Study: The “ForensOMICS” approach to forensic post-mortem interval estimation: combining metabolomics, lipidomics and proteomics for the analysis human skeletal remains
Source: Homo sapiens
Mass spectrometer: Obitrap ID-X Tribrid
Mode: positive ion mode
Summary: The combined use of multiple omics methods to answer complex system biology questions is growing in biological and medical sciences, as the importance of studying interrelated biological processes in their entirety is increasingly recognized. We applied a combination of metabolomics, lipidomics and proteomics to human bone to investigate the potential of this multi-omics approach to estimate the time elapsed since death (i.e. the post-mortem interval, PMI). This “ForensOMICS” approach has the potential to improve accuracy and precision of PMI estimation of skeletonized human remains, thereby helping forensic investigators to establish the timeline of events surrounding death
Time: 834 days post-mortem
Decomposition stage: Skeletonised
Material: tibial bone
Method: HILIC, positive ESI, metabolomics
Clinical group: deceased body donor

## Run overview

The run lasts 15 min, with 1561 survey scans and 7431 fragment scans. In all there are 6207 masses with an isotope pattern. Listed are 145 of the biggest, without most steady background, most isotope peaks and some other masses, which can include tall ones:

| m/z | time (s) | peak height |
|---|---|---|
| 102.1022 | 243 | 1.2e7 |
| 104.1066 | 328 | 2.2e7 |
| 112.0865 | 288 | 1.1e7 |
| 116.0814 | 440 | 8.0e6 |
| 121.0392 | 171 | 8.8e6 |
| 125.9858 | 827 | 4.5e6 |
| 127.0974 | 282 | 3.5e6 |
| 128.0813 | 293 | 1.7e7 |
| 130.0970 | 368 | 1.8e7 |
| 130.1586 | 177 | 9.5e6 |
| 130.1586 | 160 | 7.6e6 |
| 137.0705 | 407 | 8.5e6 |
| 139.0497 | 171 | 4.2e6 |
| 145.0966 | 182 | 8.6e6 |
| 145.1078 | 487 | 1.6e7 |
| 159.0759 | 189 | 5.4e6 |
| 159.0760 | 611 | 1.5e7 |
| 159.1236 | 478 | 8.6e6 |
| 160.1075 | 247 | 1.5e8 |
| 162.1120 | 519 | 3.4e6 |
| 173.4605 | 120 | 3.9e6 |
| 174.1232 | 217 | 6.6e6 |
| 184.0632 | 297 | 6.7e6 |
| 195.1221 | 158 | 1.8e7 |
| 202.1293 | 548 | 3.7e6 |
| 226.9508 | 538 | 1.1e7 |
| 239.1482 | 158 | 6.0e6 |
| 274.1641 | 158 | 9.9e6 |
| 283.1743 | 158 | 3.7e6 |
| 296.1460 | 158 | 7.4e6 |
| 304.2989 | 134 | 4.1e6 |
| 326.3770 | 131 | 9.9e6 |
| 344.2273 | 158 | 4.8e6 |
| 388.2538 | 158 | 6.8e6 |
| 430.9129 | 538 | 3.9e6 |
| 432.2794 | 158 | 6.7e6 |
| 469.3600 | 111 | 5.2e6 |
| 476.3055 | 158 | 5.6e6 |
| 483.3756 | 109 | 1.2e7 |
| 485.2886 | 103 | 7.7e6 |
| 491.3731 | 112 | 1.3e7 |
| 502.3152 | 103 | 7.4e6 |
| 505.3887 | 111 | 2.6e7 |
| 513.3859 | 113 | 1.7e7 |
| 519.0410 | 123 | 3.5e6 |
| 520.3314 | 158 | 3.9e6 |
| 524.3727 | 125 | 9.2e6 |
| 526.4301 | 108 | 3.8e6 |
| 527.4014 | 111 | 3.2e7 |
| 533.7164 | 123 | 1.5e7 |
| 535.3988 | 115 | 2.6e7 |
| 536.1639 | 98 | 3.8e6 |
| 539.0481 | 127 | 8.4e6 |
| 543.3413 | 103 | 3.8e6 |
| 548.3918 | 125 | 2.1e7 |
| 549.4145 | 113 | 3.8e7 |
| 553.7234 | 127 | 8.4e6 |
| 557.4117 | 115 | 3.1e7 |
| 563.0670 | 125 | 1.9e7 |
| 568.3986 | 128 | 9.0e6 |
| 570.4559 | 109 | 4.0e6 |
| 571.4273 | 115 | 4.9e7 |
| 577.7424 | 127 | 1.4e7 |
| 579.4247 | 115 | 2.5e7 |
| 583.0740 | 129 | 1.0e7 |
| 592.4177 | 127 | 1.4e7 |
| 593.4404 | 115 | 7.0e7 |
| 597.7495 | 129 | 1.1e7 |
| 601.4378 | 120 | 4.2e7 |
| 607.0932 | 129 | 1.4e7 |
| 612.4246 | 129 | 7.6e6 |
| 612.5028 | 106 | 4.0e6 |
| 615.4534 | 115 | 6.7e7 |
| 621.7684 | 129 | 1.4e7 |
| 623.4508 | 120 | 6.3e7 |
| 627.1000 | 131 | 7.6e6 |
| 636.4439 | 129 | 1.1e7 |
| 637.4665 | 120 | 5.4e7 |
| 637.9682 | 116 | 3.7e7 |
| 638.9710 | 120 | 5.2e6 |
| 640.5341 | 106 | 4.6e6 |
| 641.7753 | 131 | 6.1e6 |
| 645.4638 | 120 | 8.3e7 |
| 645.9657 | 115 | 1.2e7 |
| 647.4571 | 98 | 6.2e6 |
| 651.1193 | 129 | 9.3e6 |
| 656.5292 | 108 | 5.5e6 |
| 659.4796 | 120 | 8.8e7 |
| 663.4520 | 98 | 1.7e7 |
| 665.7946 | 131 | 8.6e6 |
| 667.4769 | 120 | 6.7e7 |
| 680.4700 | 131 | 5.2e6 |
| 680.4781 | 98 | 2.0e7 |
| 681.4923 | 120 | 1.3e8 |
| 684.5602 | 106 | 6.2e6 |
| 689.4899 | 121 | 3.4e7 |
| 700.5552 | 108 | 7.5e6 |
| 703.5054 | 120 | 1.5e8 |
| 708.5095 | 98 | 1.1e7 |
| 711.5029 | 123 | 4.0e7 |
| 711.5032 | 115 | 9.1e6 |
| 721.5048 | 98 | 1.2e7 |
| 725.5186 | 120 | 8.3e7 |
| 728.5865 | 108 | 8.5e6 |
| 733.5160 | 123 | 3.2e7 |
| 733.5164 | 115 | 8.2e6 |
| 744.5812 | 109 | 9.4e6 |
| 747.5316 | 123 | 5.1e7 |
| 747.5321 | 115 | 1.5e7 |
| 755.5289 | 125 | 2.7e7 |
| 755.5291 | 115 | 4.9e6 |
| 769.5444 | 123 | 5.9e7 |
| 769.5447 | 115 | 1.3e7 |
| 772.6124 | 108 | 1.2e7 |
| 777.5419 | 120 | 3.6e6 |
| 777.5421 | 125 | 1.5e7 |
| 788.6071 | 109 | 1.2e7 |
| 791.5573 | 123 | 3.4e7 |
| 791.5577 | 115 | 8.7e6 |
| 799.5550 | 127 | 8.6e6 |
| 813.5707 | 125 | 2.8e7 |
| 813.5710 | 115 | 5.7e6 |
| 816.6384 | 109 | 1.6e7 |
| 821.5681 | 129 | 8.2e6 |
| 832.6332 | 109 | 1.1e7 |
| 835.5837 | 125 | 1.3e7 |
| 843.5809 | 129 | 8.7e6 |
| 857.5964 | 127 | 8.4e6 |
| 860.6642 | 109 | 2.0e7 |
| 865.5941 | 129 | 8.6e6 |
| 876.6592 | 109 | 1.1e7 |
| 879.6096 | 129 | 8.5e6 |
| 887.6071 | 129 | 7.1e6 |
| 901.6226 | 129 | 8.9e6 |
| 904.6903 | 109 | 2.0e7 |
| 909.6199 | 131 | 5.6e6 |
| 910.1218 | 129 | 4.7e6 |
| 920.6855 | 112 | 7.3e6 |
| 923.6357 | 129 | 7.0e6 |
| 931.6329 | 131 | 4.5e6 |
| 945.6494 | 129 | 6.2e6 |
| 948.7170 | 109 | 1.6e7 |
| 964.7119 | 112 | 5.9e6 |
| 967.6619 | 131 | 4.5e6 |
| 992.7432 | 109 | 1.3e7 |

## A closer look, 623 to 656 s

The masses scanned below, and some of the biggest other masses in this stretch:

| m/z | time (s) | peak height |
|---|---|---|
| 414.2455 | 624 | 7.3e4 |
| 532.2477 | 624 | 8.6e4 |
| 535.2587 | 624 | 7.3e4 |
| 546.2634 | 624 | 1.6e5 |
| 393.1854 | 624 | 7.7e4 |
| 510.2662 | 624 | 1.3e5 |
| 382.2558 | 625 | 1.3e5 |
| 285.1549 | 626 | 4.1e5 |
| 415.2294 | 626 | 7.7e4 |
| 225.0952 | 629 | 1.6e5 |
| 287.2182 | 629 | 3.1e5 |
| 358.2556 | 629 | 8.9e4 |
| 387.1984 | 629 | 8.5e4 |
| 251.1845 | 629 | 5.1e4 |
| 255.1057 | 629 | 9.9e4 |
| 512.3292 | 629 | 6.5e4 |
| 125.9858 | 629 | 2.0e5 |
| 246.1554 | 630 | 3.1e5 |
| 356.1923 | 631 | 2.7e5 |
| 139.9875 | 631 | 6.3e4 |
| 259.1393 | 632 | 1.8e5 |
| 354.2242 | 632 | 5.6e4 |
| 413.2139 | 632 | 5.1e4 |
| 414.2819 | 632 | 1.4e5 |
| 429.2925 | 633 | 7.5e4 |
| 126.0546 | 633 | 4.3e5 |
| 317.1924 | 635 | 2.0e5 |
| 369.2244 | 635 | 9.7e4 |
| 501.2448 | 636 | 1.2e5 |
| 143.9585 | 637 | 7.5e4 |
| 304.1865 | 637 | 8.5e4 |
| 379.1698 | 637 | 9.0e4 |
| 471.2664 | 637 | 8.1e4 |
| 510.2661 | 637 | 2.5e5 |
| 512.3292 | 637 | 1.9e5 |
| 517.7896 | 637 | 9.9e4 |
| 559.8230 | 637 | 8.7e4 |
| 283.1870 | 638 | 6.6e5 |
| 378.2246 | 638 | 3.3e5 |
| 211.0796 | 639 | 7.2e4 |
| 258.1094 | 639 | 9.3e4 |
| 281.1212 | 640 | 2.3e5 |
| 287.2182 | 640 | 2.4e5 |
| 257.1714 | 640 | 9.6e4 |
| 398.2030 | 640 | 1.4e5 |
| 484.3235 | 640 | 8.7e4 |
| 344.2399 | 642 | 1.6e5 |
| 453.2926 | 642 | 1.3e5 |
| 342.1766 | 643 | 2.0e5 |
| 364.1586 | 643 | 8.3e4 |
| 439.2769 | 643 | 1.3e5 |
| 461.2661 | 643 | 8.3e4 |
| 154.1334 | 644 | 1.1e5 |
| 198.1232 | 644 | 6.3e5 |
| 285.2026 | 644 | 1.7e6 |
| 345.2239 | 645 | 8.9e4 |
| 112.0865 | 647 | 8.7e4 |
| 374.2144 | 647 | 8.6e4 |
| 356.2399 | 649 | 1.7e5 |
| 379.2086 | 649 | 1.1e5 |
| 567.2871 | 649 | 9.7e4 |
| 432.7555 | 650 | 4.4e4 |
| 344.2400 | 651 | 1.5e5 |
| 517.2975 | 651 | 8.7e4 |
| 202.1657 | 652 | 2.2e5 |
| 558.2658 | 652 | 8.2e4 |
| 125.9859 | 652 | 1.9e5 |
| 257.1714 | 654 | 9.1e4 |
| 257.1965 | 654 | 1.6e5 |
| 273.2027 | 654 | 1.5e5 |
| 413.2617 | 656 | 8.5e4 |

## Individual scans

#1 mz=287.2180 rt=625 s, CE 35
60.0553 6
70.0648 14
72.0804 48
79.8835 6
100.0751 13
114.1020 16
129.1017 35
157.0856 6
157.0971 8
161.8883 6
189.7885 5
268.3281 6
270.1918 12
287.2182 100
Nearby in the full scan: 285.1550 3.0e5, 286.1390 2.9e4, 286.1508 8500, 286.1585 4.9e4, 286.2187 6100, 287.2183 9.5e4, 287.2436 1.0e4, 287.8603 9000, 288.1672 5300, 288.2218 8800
Likely formula C12H26N6O2 ([M+H]+, ion C12H27N6O2+). Likely class: Carboxylic acids and derivatives.
Ranked candidates for C12H26N6O2 [M+H]+:
- 0.19 CC(C)C(NC(=O)CN)C(=O)NCCCCN=C(N)N (in silico)
- 0.81 other
Fragment ions:
- 70.0648: C4H8N+
- 72.0804: C4H10N+
- 100.0751: C5H10NO+
- 114.1020: C5H12N3+
- 129.1017: C6H13N2O+
- 157.0971: C7H13N2O2+
- 270.1918: C12H24N5O2+
- 287.2182: precursor

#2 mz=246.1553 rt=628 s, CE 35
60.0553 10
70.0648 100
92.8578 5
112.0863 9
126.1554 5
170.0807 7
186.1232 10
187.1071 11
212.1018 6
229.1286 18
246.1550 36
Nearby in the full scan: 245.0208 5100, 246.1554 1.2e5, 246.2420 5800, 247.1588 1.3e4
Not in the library, but it fragments like Arginine (N=C(N)NCCCC(N)C(=O)O) offset by +71.0371 = +C3H5NO. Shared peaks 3, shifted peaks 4. That gives C9H19N5O3 ([M+H]+). The formula is firmer than the structure.
Fragment ions:
- 70.0648: C4H8N+
- 112.0863: C5H10N3+
- 186.1232: C8H16N3O2+
- 187.1071: C8H15N2O3+
- 229.1286: C9H17N4O3+
- 246.1550: precursor

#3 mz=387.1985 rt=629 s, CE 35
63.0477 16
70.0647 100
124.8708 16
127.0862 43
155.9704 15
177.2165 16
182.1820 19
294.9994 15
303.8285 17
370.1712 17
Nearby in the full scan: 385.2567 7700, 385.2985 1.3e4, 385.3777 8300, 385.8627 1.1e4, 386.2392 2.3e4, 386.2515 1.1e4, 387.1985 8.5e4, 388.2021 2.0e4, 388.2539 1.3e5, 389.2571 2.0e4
Losses from the precursor: NH3 to 370.1712.

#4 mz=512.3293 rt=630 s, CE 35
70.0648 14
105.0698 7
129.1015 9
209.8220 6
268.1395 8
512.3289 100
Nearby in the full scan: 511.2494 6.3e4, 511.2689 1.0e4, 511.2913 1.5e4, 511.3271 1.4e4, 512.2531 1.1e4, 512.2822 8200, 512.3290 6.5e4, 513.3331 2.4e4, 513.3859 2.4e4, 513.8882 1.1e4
Best ion formula, uncertain: C38H42N+. May be an in-source fragment.

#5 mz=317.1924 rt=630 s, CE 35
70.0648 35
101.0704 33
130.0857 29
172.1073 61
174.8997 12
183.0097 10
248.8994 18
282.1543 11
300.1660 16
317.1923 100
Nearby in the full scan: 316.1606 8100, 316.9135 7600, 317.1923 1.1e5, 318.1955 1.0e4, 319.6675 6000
Likely formula C12H24N6O4 ([M+H]+, ion C12H25N6O4+). This scan alone may not settle the call.
Fragment ions:
- 70.0648: C4H8N+
- 101.0704: C4H9N2O+
- 130.0857: C6H12NO2+
- 172.1073: C7H14N3O2+
- 282.1543: C12H20N5O3+
- 300.1660: C12H22N5O4+
- 317.1923: precursor

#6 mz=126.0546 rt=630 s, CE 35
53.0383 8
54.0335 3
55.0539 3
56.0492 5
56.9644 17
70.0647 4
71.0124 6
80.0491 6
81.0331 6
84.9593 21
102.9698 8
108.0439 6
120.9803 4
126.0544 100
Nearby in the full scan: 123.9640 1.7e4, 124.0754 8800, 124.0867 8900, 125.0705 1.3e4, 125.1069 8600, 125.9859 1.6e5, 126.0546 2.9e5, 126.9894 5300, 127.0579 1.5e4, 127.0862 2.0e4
Likely formula C6H7NO2 ([M+H]+, ion C6H8NO2+).
Ranked candidates for C6H7NO2 [M+H]+:
- 0.09 7-methyl-4H-1,4-oxazepin-5-one, CC1=CC(=O)NC=CO1
- 0.06 2-methyl-4H-1,4-oxazepin-5-one, CC1=CNC(=O)C=CO1
- 0.04 Cc1occc(=O)c1N (in silico)
- 0.03 2-methyl-1,4-oxazepin-6-ol, CC1=CN=CC(O)=CO1
- 0.03 Cc1c(N)occc1=O (in silico)
- 0.75 other
Fragment ions:
- 53.0383: C4H5+
- 54.0335: C3H4N+
- 55.0539: C4H7+
- 56.0492: C3H6N+
- 70.0647: C4H8N+
- 71.0124: C3H3O2+
- 80.0491: C5H6N+
- 81.0331: C5H5O+
- 108.0439: C6H6NO+
- 126.0544: precursor

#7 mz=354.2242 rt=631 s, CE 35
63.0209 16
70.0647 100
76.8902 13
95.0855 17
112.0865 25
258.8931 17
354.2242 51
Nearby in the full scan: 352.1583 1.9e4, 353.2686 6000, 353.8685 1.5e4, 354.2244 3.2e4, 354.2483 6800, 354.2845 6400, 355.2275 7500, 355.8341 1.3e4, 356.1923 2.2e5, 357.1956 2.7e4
Ranked ion formulas (unconfirmed): C23H32NS+ 0.20.

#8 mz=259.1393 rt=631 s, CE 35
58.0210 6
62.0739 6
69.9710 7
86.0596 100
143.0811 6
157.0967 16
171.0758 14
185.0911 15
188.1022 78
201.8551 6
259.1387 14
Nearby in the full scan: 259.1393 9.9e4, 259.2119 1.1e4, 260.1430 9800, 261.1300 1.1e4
Likely formula C10H18N4O4 ([M+H]+, ion C10H19N4O4+). Likely class: Carboxylic acids and derivatives.
Ranked candidates for C10H18N4O4 [M+H]+:
- 0.23 CC(N)C(=O)N1CC(O)CC1C(=O)NCC(N)=O (in silico)
- 0.77 other
Fragment ions:
- 86.0596: C4H8NO+
- 143.0811: C6H11N2O2+
- 157.0967: C7H13N2O2+
- 171.0758: C7H11N2O3+
- 185.0911: C8H13N2O3+
- 188.1022: C7H14N3O3+
- 259.1387: precursor

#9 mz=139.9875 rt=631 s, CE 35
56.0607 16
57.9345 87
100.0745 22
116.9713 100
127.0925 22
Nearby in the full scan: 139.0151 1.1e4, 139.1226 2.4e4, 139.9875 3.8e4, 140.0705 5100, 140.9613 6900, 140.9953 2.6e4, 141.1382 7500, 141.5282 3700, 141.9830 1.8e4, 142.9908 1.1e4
Reads as inorganic or metal-containing ion. This scan alone may not settle the call.

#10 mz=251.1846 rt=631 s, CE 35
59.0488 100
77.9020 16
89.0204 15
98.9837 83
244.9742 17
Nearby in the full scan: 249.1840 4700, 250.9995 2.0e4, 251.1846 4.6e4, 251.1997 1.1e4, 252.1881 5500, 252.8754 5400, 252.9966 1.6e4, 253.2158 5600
Best ion formula, uncertain: C12H27O5+. Some main peaks are unassigned, so the spectrum may be mixed.

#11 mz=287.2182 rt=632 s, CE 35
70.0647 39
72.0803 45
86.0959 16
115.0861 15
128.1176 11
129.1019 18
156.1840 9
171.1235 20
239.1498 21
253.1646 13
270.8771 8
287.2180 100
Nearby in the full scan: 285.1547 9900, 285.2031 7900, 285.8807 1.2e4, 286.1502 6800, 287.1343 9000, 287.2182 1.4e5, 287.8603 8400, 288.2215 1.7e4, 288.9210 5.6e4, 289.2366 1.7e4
Likely formula C12H26N6O2 ([M+H]+, ion C12H27N6O2+). Likely class: Carboxylic acids and derivatives. This scan alone may not settle the call.
Ranked candidates for C12H26N6O2 [M+H]+:
- 0.14 CC(C)C(NC(=O)CN)C(=O)NCCCCN=C(N)N (in silico)
- 0.86 other
Fragment ions:
- 70.0647: C4H8N+
- 72.0803: C4H10N+
- 86.0959: C5H12N+
- 115.0861: C5H11N2O+
- 128.1176: C6H14N3+
- 129.1019: C6H13N2O+
- 171.1235: C7H15N4O+
- 287.2180: precursor

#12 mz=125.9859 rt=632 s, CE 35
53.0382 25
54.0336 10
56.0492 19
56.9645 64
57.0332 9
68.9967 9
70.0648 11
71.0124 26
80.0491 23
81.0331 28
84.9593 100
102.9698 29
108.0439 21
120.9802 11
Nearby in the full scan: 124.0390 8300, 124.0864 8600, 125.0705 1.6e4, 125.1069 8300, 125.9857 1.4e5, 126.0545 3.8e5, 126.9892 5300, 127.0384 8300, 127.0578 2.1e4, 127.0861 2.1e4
Reads as calcium adduct ion (CaC3H4NO2+). The spectrum may be mixed.

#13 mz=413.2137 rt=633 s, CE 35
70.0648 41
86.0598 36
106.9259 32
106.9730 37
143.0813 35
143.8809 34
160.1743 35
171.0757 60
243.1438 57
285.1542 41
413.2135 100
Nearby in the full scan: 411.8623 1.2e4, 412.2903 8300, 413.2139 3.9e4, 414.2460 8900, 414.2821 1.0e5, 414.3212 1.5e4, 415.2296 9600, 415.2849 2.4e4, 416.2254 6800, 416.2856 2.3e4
Best ion formula, uncertain: C17H29N6O6+. This scan alone may not settle the call.
Ranked candidates for C17H28N6O6 [M+H]+:
- 0.10 CC(=O)NCC(=O)NC(C)C(=O)NC(CCC(N)=O)C(=O)N1CCCC1C(N)=O (in silico)
- 0.03 CC(=O)NC(CCC(N)=O)C(=O)N1CCCC1C(=O)NC(CCC(N)=O)C(N)=O (in silico)
- 0.87 other
Fragment ions:
- 70.0648: C4H8N+
- 86.0598: C4H8NO+
- 143.0813: C6H11N2O2+
- 171.0757: C7H11N2O3+
- 243.1438: C10H19N4O3+
- 285.1542: C12H21N4O4+
- 413.2135: precursor

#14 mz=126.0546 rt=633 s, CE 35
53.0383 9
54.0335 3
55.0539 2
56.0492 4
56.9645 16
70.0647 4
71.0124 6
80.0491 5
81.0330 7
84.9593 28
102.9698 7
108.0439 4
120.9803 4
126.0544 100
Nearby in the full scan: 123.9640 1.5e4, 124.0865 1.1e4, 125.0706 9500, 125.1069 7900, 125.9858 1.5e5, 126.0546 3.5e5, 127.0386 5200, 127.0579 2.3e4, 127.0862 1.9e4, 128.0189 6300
Likely formula C6H7NO2 ([M+H]+, ion C6H8NO2+).

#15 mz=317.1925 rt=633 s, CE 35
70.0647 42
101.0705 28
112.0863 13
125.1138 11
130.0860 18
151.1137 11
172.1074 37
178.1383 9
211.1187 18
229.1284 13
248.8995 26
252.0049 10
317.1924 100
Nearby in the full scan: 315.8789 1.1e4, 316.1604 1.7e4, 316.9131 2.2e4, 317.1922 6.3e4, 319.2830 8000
Likely formula C12H24N6O4 ([M+H]+, ion C12H25N6O4+). This scan alone may not settle the call.
Fragment ions:
- 70.0647: C4H8N+
- 101.0705: C4H9N2O+
- 112.0863: C5H10N3+
- 130.0860: C6H12NO2+
- 172.1074: C7H14N3O2+
- 211.1187: C9H15N4O2+
- 229.1284: C9H17N4O3+
- 317.1924: precursor

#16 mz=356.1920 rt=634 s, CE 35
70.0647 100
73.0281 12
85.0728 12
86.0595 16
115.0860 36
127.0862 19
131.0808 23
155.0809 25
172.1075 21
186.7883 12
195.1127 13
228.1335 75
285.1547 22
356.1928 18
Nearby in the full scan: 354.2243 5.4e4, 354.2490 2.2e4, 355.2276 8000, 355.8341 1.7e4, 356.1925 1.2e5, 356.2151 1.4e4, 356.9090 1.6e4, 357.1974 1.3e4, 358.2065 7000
Likely formula C15H25N5O5 ([M+H]+, ion C15H26N5O5+). Likely class: Polypeptides.
Fragment ions:
- 70.0647: C4H8N+
- 73.0281: C3H5O2+
- 86.0595: C4H8NO+
- 115.0860: C5H11N2O+
- 127.0862: C6H11N2O+
- 131.0808: C5H11N2O2+
- 155.0809: C7H11N2O2+
- 172.1075: C7H14N3O2+
- 195.1127: C10H15N2O2+
- 228.1335: C10H18N3O3+
- 285.1547: C12H21N4O4+
- 356.1928: precursor

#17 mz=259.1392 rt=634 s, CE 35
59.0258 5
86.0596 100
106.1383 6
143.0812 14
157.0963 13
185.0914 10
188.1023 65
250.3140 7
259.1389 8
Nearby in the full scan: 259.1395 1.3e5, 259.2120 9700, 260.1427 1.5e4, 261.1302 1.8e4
Likely formula C10H18N4O4 ([M+H]+, ion C10H19N4O4+).
Ranked candidates for C10H18N4O4 [M+H]+:
- 0.23 CC(N)C(=O)N1CC(O)CC1C(=O)NCC(N)=O (in silico)
- 0.77 other
Fragment ions:
- 86.0596: C4H8NO+
- 143.0812: C6H11N2O2+
- 157.0963: C7H13N2O2+
- 185.0914: C8H13N2O3+
- 188.1023: C7H14N3O3+
- 259.1389: precursor

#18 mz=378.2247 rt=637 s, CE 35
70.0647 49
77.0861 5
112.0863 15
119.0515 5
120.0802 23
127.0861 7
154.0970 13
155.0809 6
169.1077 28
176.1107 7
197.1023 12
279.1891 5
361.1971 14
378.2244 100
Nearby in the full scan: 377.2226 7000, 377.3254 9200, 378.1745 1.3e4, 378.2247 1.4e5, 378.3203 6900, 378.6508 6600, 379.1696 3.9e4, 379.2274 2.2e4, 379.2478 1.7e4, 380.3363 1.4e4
Likely formula C17H27N7O3 ([M+H]+, ion C17H28N7O3+).
Ranked candidates for C17H27N7O3 [M+H]+:
- 0.14 N=C(N)NCCCC(N)C(=O)NCC(=O)NC(Cc1ccccc1)C(N)=O (in silico)
- 0.86 other
Fragment ions:
- 70.0647: C4H8N+
- 112.0863: C5H10N3+
- 120.0802: C8H10N+
- 127.0861: C6H11N2O+
- 154.0970: C7H12N3O+
- 155.0809: C7H11N2O2+
- 169.1077: C7H13N4O+
- 197.1023: C8H13N4O2+
- 361.1971: C17H25N6O3+
- 378.2244: precursor

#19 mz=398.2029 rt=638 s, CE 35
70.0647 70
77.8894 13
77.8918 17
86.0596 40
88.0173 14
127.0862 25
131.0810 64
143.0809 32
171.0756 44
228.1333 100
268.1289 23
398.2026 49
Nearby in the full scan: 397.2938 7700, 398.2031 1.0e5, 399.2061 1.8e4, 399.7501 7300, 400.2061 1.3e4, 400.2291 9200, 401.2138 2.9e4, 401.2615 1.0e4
Likely formula C17H27N5O6 ([M+H]+, ion C17H28N5O6+). Likely class: Carboxylic acids and derivatives.
Fragment ions:
- 70.0647: C4H8N+
- 86.0596: C4H8NO+
- 127.0862: C6H11N2O+
- 131.0810: C5H11N2O2+
- 143.0809: C6H11N2O2+
- 171.0756: C7H11N2O3+
- 228.1333: C10H18N3O3+
- 268.1289: C14H20O5+•
- 398.2026: precursor

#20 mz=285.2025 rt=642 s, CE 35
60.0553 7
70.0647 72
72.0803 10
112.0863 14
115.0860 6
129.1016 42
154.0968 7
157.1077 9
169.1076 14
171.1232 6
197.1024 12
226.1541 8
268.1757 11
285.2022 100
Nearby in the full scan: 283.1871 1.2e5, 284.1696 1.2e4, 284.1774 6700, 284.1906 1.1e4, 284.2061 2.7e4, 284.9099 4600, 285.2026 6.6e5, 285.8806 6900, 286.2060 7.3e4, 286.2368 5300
Likely formula C12H24N6O2 ([M+H]+, ion C12H25N6O2+). Likely class: Carboxylic acids and derivatives.
Ranked candidates for C12H24N6O2 [M+H]+:
- 0.22 NC(N)=NCCCC(N)C(=O)NCC(=O)N1CCCC1 (in silico)
- 0.78 other
Fragment ions:
- 70.0647: C4H8N+
- 72.0803: C4H10N+
- 112.0863: C5H10N3+
- 115.0860: C5H11N2O+
- 129.1016: C6H13N2O+
- 154.0968: C7H12N3O+
- 157.1077: C6H13N4O+
- 169.1076: C7H13N4O+
- 171.1232: C7H15N4O+
- 197.1024: C8H13N4O2+
- 226.1541: C11H20N3O2+
- 268.1757: C12H22N5O2+
- 285.2022: precursor

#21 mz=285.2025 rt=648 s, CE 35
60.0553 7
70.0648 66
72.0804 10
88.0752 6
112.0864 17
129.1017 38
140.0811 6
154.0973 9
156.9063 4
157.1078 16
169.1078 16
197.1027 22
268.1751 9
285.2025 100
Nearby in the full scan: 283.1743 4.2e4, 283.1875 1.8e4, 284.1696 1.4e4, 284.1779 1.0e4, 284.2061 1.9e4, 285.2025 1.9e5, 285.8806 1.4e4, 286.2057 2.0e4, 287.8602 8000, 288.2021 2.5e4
Likely formula C12H24N6O2 ([M+H]+, ion C12H25N6O2+). Likely class: Carboxylic acids and derivatives.
Ranked candidates for C12H24N6O2 [M+H]+:
- 0.22 NC(N)=NCCCC(N)C(=O)NCC(=O)N1CCCC1 (in silico)
- 0.78 other
Fragment ions:
- 70.0648: C4H8N+
- 72.0804: C4H10N+
- 88.0752: C4H10NO+
- 112.0864: C5H10N3+
- 129.1017: C6H13N2O+
- 140.0811: C6H10N3O+
- 154.0973: C7H12N3O+
- 157.1078: C6H13N4O+
- 169.1078: C7H13N4O+
- 197.1027: C8H13N4O2+
- 268.1751: C12H22N5O2+
- 285.2025: precursor

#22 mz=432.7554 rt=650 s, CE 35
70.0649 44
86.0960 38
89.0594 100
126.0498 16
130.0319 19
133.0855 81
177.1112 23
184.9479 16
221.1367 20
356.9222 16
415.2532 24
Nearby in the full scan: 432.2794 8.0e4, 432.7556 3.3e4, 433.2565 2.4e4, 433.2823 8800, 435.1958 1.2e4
Unassigned. The spectrum may be mixed.

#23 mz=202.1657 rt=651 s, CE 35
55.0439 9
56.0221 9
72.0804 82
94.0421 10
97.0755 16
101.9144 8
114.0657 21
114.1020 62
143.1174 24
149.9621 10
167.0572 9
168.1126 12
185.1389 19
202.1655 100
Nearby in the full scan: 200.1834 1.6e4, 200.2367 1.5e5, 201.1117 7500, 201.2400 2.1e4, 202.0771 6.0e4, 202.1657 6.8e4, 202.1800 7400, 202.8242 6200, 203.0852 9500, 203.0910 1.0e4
Likely formula C8H19N5O ([M+H]+, ion C8H20N5O+). Likely class: Carboxylic acids and derivatives.
Ranked candidates for C8H19N5O [M+H]+:
- 0.06 N=C(N)NCCCCNC(=O)CCN (in silico)
- 0.04 2-amino-N-[4-(diaminomethylideneamino)butyl]propanamide, CC(N)C(=O)NCCCCN=C(N)N (in silico)
- 0.04 CNCC(=O)NCCCCNC(=N)N (in silico)
- 0.86 other
Fragment ions:
- 72.0804: C4H10N+
- 97.0755: C5H9N2+
- 114.0657: C4H8N3O+
- 114.1020: C5H12N3+
- 143.1174: C7H15N2O+
- 185.1389: C8H17N4O+
- 202.1655: precursor

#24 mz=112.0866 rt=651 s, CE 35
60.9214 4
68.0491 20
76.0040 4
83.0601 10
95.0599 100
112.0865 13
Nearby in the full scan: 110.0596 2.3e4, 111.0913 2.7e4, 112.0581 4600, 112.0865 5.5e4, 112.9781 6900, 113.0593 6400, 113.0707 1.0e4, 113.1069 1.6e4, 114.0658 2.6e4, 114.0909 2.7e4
Ion formula C5H10N3+; adduct and structure open. Likely class: Organonitrogen compounds.
Fragment ions:
- 68.0491: C4H6N+
- 83.0601: C4H7N2+
- 95.0599: C5H7N2+
- 112.0865: precursor

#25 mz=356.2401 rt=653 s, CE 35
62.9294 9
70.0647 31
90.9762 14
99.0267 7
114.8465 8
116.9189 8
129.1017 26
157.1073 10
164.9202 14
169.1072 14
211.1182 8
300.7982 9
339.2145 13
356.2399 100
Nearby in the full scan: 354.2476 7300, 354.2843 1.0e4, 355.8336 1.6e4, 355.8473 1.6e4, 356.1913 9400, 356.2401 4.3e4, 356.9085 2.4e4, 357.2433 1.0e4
No annotation.

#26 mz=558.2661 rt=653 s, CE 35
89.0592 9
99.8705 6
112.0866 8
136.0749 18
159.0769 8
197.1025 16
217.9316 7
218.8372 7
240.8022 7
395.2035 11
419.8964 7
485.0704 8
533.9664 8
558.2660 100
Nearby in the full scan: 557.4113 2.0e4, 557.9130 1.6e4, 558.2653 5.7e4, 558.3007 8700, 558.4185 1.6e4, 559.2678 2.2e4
Ion formula C26H36N7O7+; adduct and structure open. This scan alone may not settle the call.

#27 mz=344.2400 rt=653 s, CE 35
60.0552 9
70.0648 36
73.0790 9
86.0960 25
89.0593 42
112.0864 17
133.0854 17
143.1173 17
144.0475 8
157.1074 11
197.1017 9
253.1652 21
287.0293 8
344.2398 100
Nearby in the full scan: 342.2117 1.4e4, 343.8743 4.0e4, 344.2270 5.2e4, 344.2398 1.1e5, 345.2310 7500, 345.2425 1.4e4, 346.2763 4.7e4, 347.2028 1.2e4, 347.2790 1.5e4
Unassigned.

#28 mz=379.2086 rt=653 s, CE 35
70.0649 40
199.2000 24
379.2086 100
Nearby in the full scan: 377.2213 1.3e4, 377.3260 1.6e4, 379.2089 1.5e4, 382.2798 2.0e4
[M+H]+ of C17H26N6O4; a weak lead is Arg-Gly-Phe, NC(N)=NCCCC(N)C(=O)NCC(=O)NC(Cc1ccccc1)C(=O)O or something close to it. This scan alone may not settle the call.
Fragment ions:
- 70.0649: C4H8N+
- 379.2086: precursor

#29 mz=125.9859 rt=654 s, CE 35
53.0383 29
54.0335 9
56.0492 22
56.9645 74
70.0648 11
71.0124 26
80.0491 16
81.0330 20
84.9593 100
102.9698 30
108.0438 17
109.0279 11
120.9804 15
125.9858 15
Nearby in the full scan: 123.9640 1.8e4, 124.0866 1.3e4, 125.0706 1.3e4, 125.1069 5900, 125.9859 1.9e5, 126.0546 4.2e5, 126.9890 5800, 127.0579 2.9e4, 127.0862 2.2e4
Reads as calcium adduct ion (CaC3H4NO2+). The spectrum may be mixed.

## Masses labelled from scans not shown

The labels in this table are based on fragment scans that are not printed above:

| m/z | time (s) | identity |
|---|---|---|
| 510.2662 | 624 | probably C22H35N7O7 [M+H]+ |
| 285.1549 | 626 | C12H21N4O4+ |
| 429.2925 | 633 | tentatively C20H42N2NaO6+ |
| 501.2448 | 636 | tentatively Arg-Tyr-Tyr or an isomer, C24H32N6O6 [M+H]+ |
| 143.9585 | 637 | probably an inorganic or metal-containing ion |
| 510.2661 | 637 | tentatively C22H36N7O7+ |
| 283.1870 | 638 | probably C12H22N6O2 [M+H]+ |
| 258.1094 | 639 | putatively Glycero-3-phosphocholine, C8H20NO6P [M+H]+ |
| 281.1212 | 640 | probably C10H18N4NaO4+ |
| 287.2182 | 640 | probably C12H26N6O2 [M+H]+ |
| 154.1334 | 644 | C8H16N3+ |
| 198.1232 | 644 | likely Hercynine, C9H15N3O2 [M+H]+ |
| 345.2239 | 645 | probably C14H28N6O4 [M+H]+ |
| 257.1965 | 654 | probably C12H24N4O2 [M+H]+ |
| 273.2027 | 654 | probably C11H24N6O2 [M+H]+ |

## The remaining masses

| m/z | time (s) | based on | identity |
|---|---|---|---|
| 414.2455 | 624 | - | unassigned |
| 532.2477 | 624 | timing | probably [M+Na]+ of the molecule that gives 510.2662 (C22H35N7O7) |
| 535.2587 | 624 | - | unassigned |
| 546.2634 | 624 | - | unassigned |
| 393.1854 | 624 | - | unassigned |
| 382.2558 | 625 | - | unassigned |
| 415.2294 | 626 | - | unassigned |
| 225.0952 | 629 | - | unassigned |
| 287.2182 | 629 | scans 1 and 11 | probably C12H26N6O2 [M+H]+ |
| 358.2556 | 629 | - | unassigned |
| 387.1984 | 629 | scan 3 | unassigned |
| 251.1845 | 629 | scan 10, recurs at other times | tentatively C12H27O5+ (the spectrum may be mixed) (perhaps background, or a peak's tail) |
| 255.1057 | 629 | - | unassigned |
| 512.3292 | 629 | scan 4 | tentatively C38H42N+ |
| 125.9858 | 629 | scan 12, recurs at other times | probably a calcium adduct ion (perhaps background, or a peak's tail) |
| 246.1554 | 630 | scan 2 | probably C9H19N5O3 [M+H]+ |
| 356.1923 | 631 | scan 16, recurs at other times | probably C15H25N5O5 [M+H]+ (perhaps background, or a peak's tail) |
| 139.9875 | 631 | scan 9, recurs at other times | probably an inorganic or metal-containing ion (perhaps background, or a peak's tail) |
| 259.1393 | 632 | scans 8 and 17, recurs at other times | probably C10H18N4O4 [M+H]+ (perhaps background, or a peak's tail) |
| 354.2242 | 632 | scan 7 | unassigned |
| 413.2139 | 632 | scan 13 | tentatively C17H29N6O6+ |
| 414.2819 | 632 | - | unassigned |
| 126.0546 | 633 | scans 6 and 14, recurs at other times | probably C6H7NO2 [M+H]+ (perhaps background, or a peak's tail) |
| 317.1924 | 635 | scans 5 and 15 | probably C12H24N6O4 [M+H]+ |
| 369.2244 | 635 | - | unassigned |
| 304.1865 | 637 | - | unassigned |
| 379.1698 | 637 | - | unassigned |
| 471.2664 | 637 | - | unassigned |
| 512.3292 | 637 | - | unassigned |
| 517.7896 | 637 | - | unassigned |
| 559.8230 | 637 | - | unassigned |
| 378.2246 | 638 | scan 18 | probably C17H27N7O3 [M+H]+ |
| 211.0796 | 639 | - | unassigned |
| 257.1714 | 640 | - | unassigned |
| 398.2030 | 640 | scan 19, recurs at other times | probably C17H27N5O6 [M+H]+ (perhaps background, or a peak's tail) |
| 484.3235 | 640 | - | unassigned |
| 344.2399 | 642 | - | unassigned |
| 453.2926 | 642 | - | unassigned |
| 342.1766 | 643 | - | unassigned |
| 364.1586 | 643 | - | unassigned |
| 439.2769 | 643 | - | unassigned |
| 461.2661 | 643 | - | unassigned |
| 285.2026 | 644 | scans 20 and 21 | probably C12H24N6O2 [M+H]+ |
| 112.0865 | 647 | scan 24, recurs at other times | C5H10N3+ (perhaps background, or a peak's tail) |
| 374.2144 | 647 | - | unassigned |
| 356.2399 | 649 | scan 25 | unassigned |
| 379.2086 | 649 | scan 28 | tentatively Arg-Gly-Phe or an isomer, C17H26N6O4 [M+H]+ |
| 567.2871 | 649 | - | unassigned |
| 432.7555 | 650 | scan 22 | unassigned |
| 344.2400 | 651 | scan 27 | unassigned |
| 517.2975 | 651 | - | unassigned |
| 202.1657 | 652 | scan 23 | probably C8H19N5O [M+H]+ |
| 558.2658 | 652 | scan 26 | probably C26H36N7O7+ |
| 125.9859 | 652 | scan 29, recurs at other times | probably a calcium adduct ion (perhaps background, or a peak's tail) |
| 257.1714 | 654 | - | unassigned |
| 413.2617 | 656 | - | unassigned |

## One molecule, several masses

- At 624 s, 2 masses probably come from one molecule, C22H35N7O7: 510.2662 [M+H]+ and 532.2477 [M+Na]+.